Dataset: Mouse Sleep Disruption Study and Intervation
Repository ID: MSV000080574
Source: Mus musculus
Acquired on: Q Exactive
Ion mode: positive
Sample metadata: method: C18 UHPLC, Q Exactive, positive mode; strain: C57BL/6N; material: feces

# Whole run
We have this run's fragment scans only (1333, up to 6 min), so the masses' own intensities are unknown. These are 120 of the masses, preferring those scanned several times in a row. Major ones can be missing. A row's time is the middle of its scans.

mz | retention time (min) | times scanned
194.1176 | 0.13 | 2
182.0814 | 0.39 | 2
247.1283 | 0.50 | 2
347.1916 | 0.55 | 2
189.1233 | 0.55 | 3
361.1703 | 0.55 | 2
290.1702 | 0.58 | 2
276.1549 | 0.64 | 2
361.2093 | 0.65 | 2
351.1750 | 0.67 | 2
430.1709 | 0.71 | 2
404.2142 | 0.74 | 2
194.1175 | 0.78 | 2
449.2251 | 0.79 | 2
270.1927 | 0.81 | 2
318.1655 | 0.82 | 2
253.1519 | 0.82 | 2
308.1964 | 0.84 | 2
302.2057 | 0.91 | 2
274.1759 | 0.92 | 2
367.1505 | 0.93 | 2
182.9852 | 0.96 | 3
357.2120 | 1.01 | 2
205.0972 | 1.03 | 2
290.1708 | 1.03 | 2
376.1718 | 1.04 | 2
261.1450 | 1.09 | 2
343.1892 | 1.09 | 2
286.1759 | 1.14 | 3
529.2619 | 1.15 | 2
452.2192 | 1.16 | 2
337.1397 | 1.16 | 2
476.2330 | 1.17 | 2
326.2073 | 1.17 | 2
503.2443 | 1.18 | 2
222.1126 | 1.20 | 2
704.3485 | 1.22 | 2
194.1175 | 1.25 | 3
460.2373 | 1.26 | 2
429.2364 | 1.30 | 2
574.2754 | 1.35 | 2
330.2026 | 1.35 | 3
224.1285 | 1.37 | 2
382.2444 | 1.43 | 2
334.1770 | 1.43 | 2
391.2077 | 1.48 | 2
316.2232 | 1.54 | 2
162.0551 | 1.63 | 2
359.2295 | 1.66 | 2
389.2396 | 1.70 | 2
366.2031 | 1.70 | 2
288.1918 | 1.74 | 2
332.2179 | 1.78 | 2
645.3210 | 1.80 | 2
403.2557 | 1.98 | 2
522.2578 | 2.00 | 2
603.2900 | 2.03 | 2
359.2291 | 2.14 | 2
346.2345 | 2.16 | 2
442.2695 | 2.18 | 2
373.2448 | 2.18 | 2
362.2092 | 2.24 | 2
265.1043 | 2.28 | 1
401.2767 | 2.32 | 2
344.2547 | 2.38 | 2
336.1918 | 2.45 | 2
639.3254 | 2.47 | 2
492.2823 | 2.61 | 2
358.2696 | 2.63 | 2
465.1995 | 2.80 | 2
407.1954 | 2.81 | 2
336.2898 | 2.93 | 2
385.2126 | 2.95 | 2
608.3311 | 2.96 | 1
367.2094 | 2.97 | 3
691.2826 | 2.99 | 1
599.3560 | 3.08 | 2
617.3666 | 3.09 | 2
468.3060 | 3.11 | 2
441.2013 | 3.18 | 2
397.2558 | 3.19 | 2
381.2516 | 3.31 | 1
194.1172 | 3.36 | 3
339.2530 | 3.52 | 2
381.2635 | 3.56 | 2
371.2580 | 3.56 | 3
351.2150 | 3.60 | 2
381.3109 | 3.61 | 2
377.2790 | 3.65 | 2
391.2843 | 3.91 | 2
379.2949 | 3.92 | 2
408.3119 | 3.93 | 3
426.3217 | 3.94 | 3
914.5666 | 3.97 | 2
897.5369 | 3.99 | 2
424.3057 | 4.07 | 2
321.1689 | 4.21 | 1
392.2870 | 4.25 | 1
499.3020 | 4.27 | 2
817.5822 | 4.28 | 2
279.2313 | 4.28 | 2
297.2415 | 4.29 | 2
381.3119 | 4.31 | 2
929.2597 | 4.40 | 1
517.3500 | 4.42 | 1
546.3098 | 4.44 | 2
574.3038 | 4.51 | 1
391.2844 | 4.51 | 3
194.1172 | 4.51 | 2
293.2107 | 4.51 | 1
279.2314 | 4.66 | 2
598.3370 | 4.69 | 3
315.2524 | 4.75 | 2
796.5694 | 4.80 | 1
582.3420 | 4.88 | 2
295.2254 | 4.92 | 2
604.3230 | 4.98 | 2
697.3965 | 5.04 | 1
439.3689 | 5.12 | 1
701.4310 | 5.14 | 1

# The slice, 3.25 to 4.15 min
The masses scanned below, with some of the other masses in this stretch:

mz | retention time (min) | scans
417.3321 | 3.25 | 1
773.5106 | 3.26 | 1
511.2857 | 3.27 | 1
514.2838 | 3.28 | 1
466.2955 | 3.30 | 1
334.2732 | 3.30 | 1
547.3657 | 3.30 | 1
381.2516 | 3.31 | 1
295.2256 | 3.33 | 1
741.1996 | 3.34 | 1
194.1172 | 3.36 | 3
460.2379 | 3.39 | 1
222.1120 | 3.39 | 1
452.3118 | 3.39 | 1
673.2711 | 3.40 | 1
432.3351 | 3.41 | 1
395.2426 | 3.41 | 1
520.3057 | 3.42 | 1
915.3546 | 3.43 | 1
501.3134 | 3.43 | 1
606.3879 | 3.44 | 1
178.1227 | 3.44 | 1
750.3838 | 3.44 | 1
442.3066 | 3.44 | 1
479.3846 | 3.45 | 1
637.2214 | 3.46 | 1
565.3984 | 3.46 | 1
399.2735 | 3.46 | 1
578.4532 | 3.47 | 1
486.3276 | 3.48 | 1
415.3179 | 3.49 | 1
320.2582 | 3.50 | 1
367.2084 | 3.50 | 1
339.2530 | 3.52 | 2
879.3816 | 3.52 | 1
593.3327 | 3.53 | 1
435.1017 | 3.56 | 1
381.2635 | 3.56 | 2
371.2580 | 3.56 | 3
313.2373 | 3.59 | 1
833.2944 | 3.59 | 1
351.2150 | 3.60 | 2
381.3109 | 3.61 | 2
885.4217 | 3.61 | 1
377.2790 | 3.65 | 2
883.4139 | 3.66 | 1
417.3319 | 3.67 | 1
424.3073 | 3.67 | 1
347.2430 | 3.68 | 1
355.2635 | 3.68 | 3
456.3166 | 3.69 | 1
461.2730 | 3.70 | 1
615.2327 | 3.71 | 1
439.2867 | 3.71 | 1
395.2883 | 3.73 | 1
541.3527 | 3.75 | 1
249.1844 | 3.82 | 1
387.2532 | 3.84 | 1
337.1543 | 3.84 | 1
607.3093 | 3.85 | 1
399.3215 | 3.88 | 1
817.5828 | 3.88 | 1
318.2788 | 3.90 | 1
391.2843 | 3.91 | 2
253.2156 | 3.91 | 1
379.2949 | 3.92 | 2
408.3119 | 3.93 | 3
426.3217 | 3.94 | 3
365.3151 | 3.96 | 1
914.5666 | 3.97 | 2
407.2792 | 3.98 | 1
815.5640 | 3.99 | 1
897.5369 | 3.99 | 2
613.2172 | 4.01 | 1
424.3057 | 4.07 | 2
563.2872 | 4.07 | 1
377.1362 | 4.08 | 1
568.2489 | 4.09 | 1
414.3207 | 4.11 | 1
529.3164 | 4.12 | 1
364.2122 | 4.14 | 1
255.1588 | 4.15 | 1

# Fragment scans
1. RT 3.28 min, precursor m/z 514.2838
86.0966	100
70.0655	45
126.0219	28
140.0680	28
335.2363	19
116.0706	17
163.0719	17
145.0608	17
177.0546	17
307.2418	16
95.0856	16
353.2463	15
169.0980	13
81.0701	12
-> Likely formula C26H43NO7S ([M+H]+, ion C26H44NO7S+). Class: Steroids and steroid derivatives. A better scan would help confirm this.
Ranked candidates for C26H43NO7S [M+H]+: CC(CCC(=O)NCCS(=O)(=O)O)C1CCC2C3C(=O)C(O)C4CC(O)CCC4(C)C3CCC12C (in silico): 5%; 7-oxo-taurodeoxycholate, CC(CCC(=O)NCCS(=O)(=O)O)C1CCC2C3C(=O)CC4CC(O)CCC4(C)C3CC(O)C12C: 5%; none of these: 90%
Peaks: m/z 70.0655 C4H8N+; m/z 81.0701 C6H9+; m/z 86.0966 C5H12N+; m/z 95.0856 C7H11+; m/z 116.0706 C5H10NO2+; m/z 126.0219 C2H8NO3S+; m/z 177.0546 C10H9O3+; m/z 307.2418 C23H31+; m/z 335.2363 C24H31O+; m/z 353.2463 C24H33O2+

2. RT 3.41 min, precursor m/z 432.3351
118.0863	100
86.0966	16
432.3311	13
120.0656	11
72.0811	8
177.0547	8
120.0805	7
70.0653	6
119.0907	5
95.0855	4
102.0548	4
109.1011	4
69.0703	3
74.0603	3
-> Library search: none. Formula: undetermined. Small ions: 118.0863 C5H12NO2+, 86.0966 C5H12N+, 72.0811 C4H10N+, 70.0653 C4H8N+.

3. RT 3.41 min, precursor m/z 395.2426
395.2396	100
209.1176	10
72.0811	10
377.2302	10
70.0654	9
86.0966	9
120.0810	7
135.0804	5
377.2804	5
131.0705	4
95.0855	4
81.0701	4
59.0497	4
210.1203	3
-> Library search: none. Formula: undetermined. Small ions: 131.0705 C6H11O3+, 95.0855 C7H11+, 86.0966 C5H12N+, 81.0701 C6H9+, 72.0811 C4H10N+, 70.0654 C4H8N+, 59.0497 C3H7O+.

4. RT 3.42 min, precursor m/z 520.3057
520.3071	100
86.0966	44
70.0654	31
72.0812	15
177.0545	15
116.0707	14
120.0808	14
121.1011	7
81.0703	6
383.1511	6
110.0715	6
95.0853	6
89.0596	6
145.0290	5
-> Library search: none. Tentative formulas, best first: C32H42NO5+, score 0.45. Small ions: 121.1011 C9H13+, 116.0707 C5H10NO2+, 95.0853 C7H11+, 89.0596 C4H9O2+, 86.0966 C5H12N+, 81.0703 C6H9+, 72.0812 C4H10N+, 70.0654 C4H8N+.

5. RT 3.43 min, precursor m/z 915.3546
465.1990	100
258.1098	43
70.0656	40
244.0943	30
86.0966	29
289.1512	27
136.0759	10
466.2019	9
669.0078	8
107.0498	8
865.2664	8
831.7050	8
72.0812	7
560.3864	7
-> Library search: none. Formula: undetermined. Small ions: 136.0759 C8H10NO+, 107.0498 C7H7O+, 86.0966 C5H12N+, 72.0812 C4H10N+, 70.0656 C4H8N+.

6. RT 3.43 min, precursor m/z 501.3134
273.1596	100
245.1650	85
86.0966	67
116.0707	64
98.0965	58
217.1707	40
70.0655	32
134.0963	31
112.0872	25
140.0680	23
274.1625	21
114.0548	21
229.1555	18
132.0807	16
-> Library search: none. Formula: undetermined. Small ions: 134.0963 C9H12N+, 132.0807 C9H10N+, 116.0707 C5H10NO2+, 114.0548 C5H8NO2+, 98.0965 C6H12N+, 86.0966 C5H12N+, 70.0655 C4H8N+.

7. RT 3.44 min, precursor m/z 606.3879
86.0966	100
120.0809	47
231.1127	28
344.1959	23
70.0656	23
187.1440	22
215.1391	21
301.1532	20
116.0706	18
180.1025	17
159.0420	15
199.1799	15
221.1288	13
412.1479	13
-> Likely formula C31H51N5O7 ([M+H]+, ion C31H52N5O7+). A better scan would help confirm this.
Peaks: m/z 70.0656 C4H8N+; m/z 86.0966 C5H12N+; m/z 116.0706 C5H10NO2+; m/z 159.0420 C8H5N3O+•; m/z 180.1025 C10H14NO2+; m/z 187.1440 C9H19N2O2+; m/z 199.1799 C11H23N2O+; m/z 215.1391 C10H19N2O3+; m/z 221.1288 C12H17N2O2+; m/z 231.1127 C13H15N2O2+; m/z 344.1959 C19H26N3O3+

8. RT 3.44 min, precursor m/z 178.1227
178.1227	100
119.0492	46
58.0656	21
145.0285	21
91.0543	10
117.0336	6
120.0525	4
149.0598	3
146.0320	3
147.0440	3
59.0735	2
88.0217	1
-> Likely formula C11H16NO ([M]+, ion C11H16NO+). A better scan would help confirm this.
Ranked candidates for C11H16NO [M]+: (3-formylphenyl)methyl-trimethylazanium, C[N+](C)(C)Cc1cccc(C=O)c1: 23%; trimethyl(phenacyl)azanium, C[N+](C)(C)CC(=O)c1ccccc1: 13%; (2-formylphenyl)methyl-trimethylazanium, C[N+](C)(C)Cc1ccccc1C=O: 8%; (4-formylphenyl)methyl-trimethylazanium, C[N+](C)(C)Cc1ccc(C=O)cc1: 3%; none of these: 53%
Peaks: m/z 58.0656 C3H8N+; m/z 91.0543 C7H7+; m/z 119.0492 C8H7O+; m/z 178.1227 C11H16NO+ (precursor)

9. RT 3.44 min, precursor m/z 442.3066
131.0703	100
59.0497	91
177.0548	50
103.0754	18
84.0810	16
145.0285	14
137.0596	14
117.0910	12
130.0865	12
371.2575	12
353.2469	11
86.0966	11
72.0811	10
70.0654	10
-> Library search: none. Tentative formulas, best first: C26H40N3O3+, score 0.36; C24H45NO4P+, score 0.11. Small ions: 130.0865 C6H12NO2+, 86.0966 C5H12N+, 84.0810 C5H10N+, 72.0811 C4H10N+, 70.0654 C4H8N+, 59.0497 C3H7O+.

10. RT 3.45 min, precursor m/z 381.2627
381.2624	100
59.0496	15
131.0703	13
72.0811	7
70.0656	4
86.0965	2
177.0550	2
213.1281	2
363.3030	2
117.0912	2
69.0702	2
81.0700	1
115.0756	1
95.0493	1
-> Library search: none. Formula: undetermined. Small ions: 117.0912 C6H13O2+, 115.0756 C6H11O2+, 95.0493 C6H7O+, 86.0965 C5H12N+, 81.0700 C6H9+, 72.0811 C4H10N+, 70.0656 C4H8N+, 69.0702 C5H9+, 59.0496 C3H7O+.

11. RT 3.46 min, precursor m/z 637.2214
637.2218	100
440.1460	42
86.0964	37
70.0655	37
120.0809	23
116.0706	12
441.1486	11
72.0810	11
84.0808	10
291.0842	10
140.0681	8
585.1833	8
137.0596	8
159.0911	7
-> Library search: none. Formula: undetermined. Small ions: 159.0911 C10H11N2+, 116.0706 C5H10NO2+, 86.0964 C5H12N+, 84.0808 C5H10N+, 72.0810 C4H10N+, 70.0655 C4H8N+.

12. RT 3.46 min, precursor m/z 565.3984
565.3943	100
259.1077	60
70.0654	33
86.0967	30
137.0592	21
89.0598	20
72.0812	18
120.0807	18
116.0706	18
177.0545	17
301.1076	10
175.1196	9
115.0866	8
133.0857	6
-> [M+H]+ of C30H52N4O6; a weak lead is Arg-CA, CC(CCC(=O)NC(CCCNC(=N)N)C(=O)O)C1CCC2C3C(O)CC4CC(O)CCC4(C)C3CC(O)C12C or something close to it. A better scan would help confirm this.
Peaks: m/z 70.0654 C4H8N+; m/z 72.0812 C4H10N+; m/z 86.0967 C5H12N+; m/z 115.0866 C5H11N2O+; m/z 116.0706 C5H10NO2+; m/z 137.0592 C8H9O2+; m/z 175.1196 C6H15N4O2+; m/z 177.0545 C10H9O3+; m/z 259.1077 C14H15N2O3+; m/z 565.3943 C30H53N4O6+ (precursor)

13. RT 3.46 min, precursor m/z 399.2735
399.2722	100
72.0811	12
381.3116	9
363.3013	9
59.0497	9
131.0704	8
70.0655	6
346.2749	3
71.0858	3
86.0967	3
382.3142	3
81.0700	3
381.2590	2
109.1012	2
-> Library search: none. Formula: undetermined. Small ions: 131.0704 C6H11O3+, 109.1012 C8H13+, 86.0967 C5H12N+, 81.0700 C6H9+, 72.0811 C4H10N+, 71.0858 C5H11+, 70.0655 C4H8N+, 59.0497 C3H7O+.

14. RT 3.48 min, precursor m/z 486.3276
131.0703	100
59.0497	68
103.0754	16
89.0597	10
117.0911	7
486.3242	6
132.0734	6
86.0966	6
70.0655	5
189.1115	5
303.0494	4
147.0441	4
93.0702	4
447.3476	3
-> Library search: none. Tentative formulas, best first: C22H48NO10+, score 0.35. Small ions: 89.0597 C4H9O2+, 86.0966 C5H12N+, 70.0655 C4H8N+, 59.0497 C3H7O+.

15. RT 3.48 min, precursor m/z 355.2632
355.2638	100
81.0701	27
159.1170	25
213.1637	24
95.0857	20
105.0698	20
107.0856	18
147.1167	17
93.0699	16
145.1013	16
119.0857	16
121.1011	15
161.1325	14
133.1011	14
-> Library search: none. Formula: undetermined. Small ions: 161.1325 C12H17+, 159.1170 C12H15+, 147.1167 C11H15+, 145.1013 C11H13+, 133.1011 C10H13+, 121.1011 C9H13+, 119.0857 C9H11+, 107.0856 C8H11+, 105.0698 C8H9+, 95.0857 C7H11+, 93.0699 C7H9+, 81.0701 C6H9+.

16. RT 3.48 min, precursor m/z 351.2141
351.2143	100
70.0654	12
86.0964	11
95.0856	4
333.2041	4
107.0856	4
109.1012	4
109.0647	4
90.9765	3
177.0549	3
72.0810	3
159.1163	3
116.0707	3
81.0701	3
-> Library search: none. Formula: undetermined. Neutral losses: H2O to 333.2041. Small ions: 159.1163 C12H15+, 116.0707 C5H10NO2+, 109.1012 C8H13+, 107.0856 C8H11+, 95.0856 C7H11+, 86.0964 C5H12N+, 81.0701 C6H9+, 72.0810 C4H10N+, 70.0654 C4H8N+.

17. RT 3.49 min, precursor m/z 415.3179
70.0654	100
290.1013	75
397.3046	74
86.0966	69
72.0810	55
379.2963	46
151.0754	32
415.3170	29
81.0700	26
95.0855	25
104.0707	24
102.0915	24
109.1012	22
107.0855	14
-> Tentative composition C22H43N2O5+. Another ion of the same compound would help confirm this.
Peaks: m/z 70.0654 C4H8N+; m/z 72.0810 C4H10N+; m/z 81.0700 C6H9+; m/z 86.0966 C5H12N+; m/z 95.0855 C7H11+; m/z 102.0915 C5H12NO+; m/z 104.0707 C4H10NO2+; m/z 107.0855 C8H11+; m/z 109.1012 C8H13+; m/z 151.0754 C9H11O2+; m/z 379.2963 C22H39N2O3+; m/z 397.3046 C22H41N2O4+; m/z 415.3170 C22H43N2O5+ (precursor)

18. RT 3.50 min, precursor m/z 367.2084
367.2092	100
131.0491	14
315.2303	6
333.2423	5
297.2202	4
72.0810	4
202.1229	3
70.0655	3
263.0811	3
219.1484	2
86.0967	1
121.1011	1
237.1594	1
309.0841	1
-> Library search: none. Formula: undetermined. Small ions: 121.1011 C9H13+, 86.0967 C5H12N+, 72.0810 C4H10N+, 70.0655 C4H8N+.

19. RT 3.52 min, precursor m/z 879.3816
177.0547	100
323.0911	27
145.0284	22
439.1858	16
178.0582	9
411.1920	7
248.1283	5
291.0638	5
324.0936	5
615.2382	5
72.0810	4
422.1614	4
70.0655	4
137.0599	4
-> Likely formula C48H54N4O12 ([M+H]+, ion C48H55N4O12+). A better scan would help confirm this.
Peaks: m/z 70.0655 C4H8N+; m/z 72.0810 C4H10N+; m/z 137.0599 C8H9O2+; m/z 145.0284 C9H5O2+; m/z 177.0547 C10H9O3+; m/z 248.1283 C14H18NO3+; m/z 411.1920 C23H27N2O5+; m/z 422.1614 C24H24NO6+; m/z 439.1858 C24H27N2O6+; m/z 615.2382 C39H35O7+

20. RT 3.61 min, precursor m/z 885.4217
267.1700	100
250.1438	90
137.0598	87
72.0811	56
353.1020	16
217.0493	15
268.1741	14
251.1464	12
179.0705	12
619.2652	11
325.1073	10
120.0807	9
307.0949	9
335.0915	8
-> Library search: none. Formula: undetermined. Small ions: 72.0811 C4H10N+.

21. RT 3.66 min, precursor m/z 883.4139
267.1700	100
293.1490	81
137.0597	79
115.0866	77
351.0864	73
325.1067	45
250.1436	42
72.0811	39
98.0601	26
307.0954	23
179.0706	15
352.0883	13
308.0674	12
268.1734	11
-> Tentative composition C48H59N4O12+.
Peaks: m/z 72.0811 C4H10N+; m/z 98.0601 C5H8NO+; m/z 115.0866 C5H11N2O+; m/z 137.0597 C8H9O2+; m/z 179.0706 C10H11O3+; m/z 250.1436 C14H20NO3+; m/z 267.1700 C14H23N2O3+; m/z 293.1490 C15H21N2O4+; m/z 308.0674 C16H10N3O4+

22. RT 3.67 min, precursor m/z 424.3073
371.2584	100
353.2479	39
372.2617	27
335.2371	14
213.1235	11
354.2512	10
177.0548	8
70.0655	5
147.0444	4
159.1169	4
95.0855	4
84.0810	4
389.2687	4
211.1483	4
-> Likely formula C24H38O5 ([M+NH4]+, ion C24H42NO5+). Class: Steroids and steroid derivatives. A better scan would help confirm this.
Ranked candidates for C24H38O5 [M+NH4]+: 7-Ketodeoxycholic acid, CC(CCC(=O)O)C1CCC2C3C(=O)CC4CC(O)CCC4(C)C3CC(O)C12C: 13%; CC(CCC(=O)O)C1CCC2C3C(O)CC4CC(O)CCC4(C)C3C(=O)CC12C: 3%; CC(CCC(=O)O)C1CCC2C3C(O)C(=O)C4CC(O)CCC4(C)C3CCC12C: 3%; none of these: 81%
Peaks: m/z 147.0444 C9H7O2+; m/z 159.1169 C12H15+; m/z 177.0548 C10H9O3+; m/z 335.2371 C24H31O+; m/z 353.2479 C24H33O2+; m/z 371.2584 C24H35O3+

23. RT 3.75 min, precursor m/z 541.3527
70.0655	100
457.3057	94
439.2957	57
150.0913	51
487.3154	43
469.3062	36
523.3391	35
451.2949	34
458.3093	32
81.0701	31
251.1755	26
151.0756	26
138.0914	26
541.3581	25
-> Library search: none. Formula: undetermined. Small ions: 81.0701 C6H9+, 70.0655 C4H8N+.

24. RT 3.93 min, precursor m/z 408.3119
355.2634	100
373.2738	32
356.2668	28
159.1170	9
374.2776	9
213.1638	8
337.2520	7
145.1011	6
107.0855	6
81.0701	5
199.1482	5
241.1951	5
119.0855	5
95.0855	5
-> [M+NH4]+ of C24H38O4; a weak lead is 7alpha-hydroxy-3-oxo-5beta-cholan-24-oate, CC(CCC(=O)O)C1CCC2C3C(O)CC4CC(=O)CCC4(C)C3CCC12C or something close to it. Class: Steroids and steroid derivatives.
Peaks: m/z 81.0701 C6H9+; m/z 95.0855 C7H11+; m/z 107.0855 C8H11+; m/z 119.0855 C9H11+; m/z 145.1011 C11H13+; m/z 159.1170 C12H15+; m/z 199.1482 C15H19+; m/z 213.1638 C16H21+; m/z 337.2520 C24H33O+; m/z 355.2634 C24H35O2+; m/z 373.2738 C24H37O3+

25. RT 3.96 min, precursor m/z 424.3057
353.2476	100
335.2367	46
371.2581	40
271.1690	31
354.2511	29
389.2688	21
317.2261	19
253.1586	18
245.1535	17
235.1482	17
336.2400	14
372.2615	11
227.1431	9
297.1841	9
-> Tentatively 7-Ketodeoxycholic acid, CC(CCC(=O)O)C1CCC2C3C(=O)CC4CC(O)CCC4(C)C3CC(O)C12C (C24H38O5, [M+NH4]+). Class: Steroids and steroid derivatives.
Ranked candidates for C24H38O5 [M+NH4]+: 7-Ketodeoxycholic acid, CC(CCC(=O)O)C1CCC2C3C(=O)CC4CC(O)CCC4(C)C3CC(O)C12C: 67%; none of these: 33%
Peaks: m/z 227.1431 C16H19O+; m/z 335.2367 C24H31O+; m/z 353.2476 C24H33O2+; m/z 371.2581 C24H35O3+; m/z 389.2688 C24H37O4+

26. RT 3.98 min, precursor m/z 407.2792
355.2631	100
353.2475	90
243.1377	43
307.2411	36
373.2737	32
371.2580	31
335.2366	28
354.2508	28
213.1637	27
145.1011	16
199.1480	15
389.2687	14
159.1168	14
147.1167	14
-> Ion formula C24H39O5+; adduct and structure open. Class: Steroids and steroid derivatives.
Peaks: m/z 145.1011 C11H13+; m/z 147.1167 C11H15+; m/z 159.1168 C12H15+; m/z 199.1480 C15H19+; m/z 213.1637 C16H21+; m/z 307.2411 C23H31+; m/z 335.2366 C24H31O+; m/z 353.2475 C24H33O2+; m/z 371.2580 C24H35O3+; m/z 389.2687 C24H37O4+

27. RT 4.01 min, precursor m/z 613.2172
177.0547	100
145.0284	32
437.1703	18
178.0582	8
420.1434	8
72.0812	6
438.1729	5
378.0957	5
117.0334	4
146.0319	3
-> Tentative composition C34H33N2O9+.
Peaks: m/z 72.0812 C4H10N+; m/z 145.0284 C9H5O2+; m/z 177.0547 C10H9O3+; m/z 378.0957 C21H16NO6+; m/z 420.1434 C24H22NO6+; m/z 437.1703 C24H25N2O6+

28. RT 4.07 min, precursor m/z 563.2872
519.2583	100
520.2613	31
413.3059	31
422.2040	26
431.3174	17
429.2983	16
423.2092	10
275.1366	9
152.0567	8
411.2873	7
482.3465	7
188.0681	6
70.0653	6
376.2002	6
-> Tentative composition C29H40N4NaO6+. Another ion of the same compound would help confirm this.
Peaks: m/z 70.0653 C4H8N+; m/z 188.0681 C9H11NNaO2+; m/z 422.2040 C22H29N3NaO4+; m/z 429.2983 C26H38N4Na+

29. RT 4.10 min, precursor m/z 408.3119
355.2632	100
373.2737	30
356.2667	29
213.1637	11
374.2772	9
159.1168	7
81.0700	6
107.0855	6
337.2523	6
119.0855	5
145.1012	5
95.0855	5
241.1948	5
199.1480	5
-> [M+NH4]+ of C24H38O4; a weak lead is 7alpha-hydroxy-3-oxo-5beta-cholan-24-oate, CC(CCC(=O)O)C1CCC2C3C(O)CC4CC(=O)CCC4(C)C3CCC12C or something close to it. Class: Steroids and steroid derivatives.
Peaks: m/z 81.0700 C6H9+; m/z 95.0855 C7H11+; m/z 107.0855 C8H11+; m/z 119.0855 C9H11+; m/z 145.1012 C11H13+; m/z 159.1168 C12H15+; m/z 199.1480 C15H19+; m/z 213.1637 C16H21+; m/z 337.2523 C24H33O+; m/z 355.2632 C24H35O2+; m/z 373.2737 C24H37O3+

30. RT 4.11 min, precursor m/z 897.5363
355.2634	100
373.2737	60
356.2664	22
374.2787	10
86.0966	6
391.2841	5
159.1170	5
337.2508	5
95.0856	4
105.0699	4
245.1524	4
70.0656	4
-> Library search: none. Formula: undetermined. Small ions: 159.1170 C12H15+, 86.0966 C5H12N+.

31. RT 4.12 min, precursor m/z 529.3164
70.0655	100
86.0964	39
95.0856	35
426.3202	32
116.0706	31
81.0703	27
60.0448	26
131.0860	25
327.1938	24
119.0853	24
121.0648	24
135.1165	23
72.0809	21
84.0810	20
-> Tentative composition C32H41N4O3+.
Peaks: m/z 60.0448 C2H6NO+; m/z 70.0655 C4H8N+; m/z 72.0809 C4H10N+; m/z 81.0703 C6H9+; m/z 84.0810 C5H10N+; m/z 86.0964 C5H12N+; m/z 95.0856 C7H11+; m/z 116.0706 C5H10NO2+; m/z 119.0853 C9H11+; m/z 121.0648 C8H9O+; m/z 131.0860 C10H11+; m/z 135.1165 C10H15+

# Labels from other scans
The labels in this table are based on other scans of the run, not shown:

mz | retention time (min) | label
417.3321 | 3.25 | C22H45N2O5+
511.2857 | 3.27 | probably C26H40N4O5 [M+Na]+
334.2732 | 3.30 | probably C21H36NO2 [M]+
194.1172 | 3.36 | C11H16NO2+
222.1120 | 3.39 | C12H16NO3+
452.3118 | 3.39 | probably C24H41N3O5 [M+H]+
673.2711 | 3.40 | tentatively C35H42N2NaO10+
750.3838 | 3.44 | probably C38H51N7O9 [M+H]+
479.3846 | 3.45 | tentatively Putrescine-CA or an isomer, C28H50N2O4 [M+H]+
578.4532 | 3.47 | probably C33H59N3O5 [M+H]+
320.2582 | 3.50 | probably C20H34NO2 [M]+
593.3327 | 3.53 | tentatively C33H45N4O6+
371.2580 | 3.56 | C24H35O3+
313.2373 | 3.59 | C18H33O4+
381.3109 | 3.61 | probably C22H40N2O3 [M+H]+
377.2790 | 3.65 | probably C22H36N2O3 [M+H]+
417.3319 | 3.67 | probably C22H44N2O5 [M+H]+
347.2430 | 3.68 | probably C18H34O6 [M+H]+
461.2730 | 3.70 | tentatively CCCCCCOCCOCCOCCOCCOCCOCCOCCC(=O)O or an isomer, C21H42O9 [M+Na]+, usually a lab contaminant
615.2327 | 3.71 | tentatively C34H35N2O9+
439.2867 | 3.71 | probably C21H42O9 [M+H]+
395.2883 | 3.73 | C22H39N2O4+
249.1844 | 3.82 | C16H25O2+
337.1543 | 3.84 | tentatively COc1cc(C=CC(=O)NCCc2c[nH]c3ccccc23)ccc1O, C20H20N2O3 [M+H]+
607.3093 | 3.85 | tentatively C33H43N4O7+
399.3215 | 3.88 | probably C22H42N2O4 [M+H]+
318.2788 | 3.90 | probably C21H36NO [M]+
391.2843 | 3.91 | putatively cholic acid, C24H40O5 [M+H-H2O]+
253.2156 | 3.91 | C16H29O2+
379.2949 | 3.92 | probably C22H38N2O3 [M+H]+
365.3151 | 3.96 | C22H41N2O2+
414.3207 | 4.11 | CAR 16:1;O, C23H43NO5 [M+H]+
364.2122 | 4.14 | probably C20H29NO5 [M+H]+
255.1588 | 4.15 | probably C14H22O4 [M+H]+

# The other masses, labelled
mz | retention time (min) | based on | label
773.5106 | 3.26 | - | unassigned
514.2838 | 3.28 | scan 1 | probably C26H43NO7S [M+H]+
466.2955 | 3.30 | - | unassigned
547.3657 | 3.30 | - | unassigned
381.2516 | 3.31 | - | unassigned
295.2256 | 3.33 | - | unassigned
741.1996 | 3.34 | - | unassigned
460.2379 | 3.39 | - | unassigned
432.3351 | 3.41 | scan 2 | unassigned
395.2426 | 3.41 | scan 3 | unassigned
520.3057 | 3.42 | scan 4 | unassigned
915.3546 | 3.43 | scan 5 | unassigned
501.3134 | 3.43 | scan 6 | unassigned
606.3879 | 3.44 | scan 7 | probably C31H51N5O7 [M+H]+
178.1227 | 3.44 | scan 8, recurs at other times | probably C11H16NO [M]+ (perhaps background, or a peak's tail)
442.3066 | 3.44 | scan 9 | unassigned
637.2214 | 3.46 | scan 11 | unassigned
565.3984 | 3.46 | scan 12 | tentatively Arg-CA or an isomer, C30H52N4O6 [M+H]+
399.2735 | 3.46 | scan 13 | unassigned
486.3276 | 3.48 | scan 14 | unassigned
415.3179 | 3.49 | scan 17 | tentatively C22H43N2O5+
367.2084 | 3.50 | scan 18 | unassigned
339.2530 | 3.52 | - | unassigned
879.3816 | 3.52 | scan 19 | probably C48H54N4O12 [M+H]+
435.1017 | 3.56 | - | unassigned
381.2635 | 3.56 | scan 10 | unassigned
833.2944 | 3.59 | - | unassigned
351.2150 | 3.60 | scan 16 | unassigned
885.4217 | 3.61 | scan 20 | unassigned
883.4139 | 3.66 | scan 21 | tentatively C48H59N4O12+
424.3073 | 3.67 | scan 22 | probably C24H38O5 [M+NH4]+
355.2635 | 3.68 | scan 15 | unassigned
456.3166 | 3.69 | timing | probably [M+NH4]+ of the molecule that gives 461.2730 (tentatively CCCCCCOCCOCCOCCOCCOCCOCCOCCC(=O)O or an isomer), usually a lab contaminant
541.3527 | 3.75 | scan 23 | unassigned
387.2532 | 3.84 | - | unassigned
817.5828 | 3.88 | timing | probably [2M+H]+ of the molecule that gives 391.2843 (putatively cholic acid)
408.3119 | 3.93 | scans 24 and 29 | tentatively 7alpha-hydroxy-3-oxo-5beta-cholan-24-oate or an isomer, C24H38O4 [M+NH4]+
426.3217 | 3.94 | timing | probably [M+NH4]+ of the molecule that gives 391.2843 (putatively cholic acid)
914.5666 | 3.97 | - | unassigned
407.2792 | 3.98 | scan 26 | C24H39O5+
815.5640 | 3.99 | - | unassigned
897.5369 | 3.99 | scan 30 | unassigned
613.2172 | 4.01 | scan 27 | tentatively C34H33N2O9+
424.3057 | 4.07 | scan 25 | tentatively 7-Ketodeoxycholic acid, C24H38O5 [M+NH4]+
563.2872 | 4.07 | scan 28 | tentatively C29H40N4NaO6+
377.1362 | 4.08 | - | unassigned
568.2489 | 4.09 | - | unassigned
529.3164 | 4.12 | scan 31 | tentatively C32H41N4O3+

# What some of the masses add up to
- At 3.70 min, 2 masses probably come from one molecule, tentatively CCCCCCOCCOCCOCCOCCOCCOCCOCCC(=O)O or an isomer (C21H42O9), usually a lab contaminant: 461.2730 [M+Na]+ and 456.3166 [M+NH4]+.
- At 3.91 min, 3 masses probably come from one molecule, putatively cholic acid (C24H40O5): 391.2843 [M+H-H2O]+, 426.3217 [M+NH4]+ and 817.5828 [2M+H]+.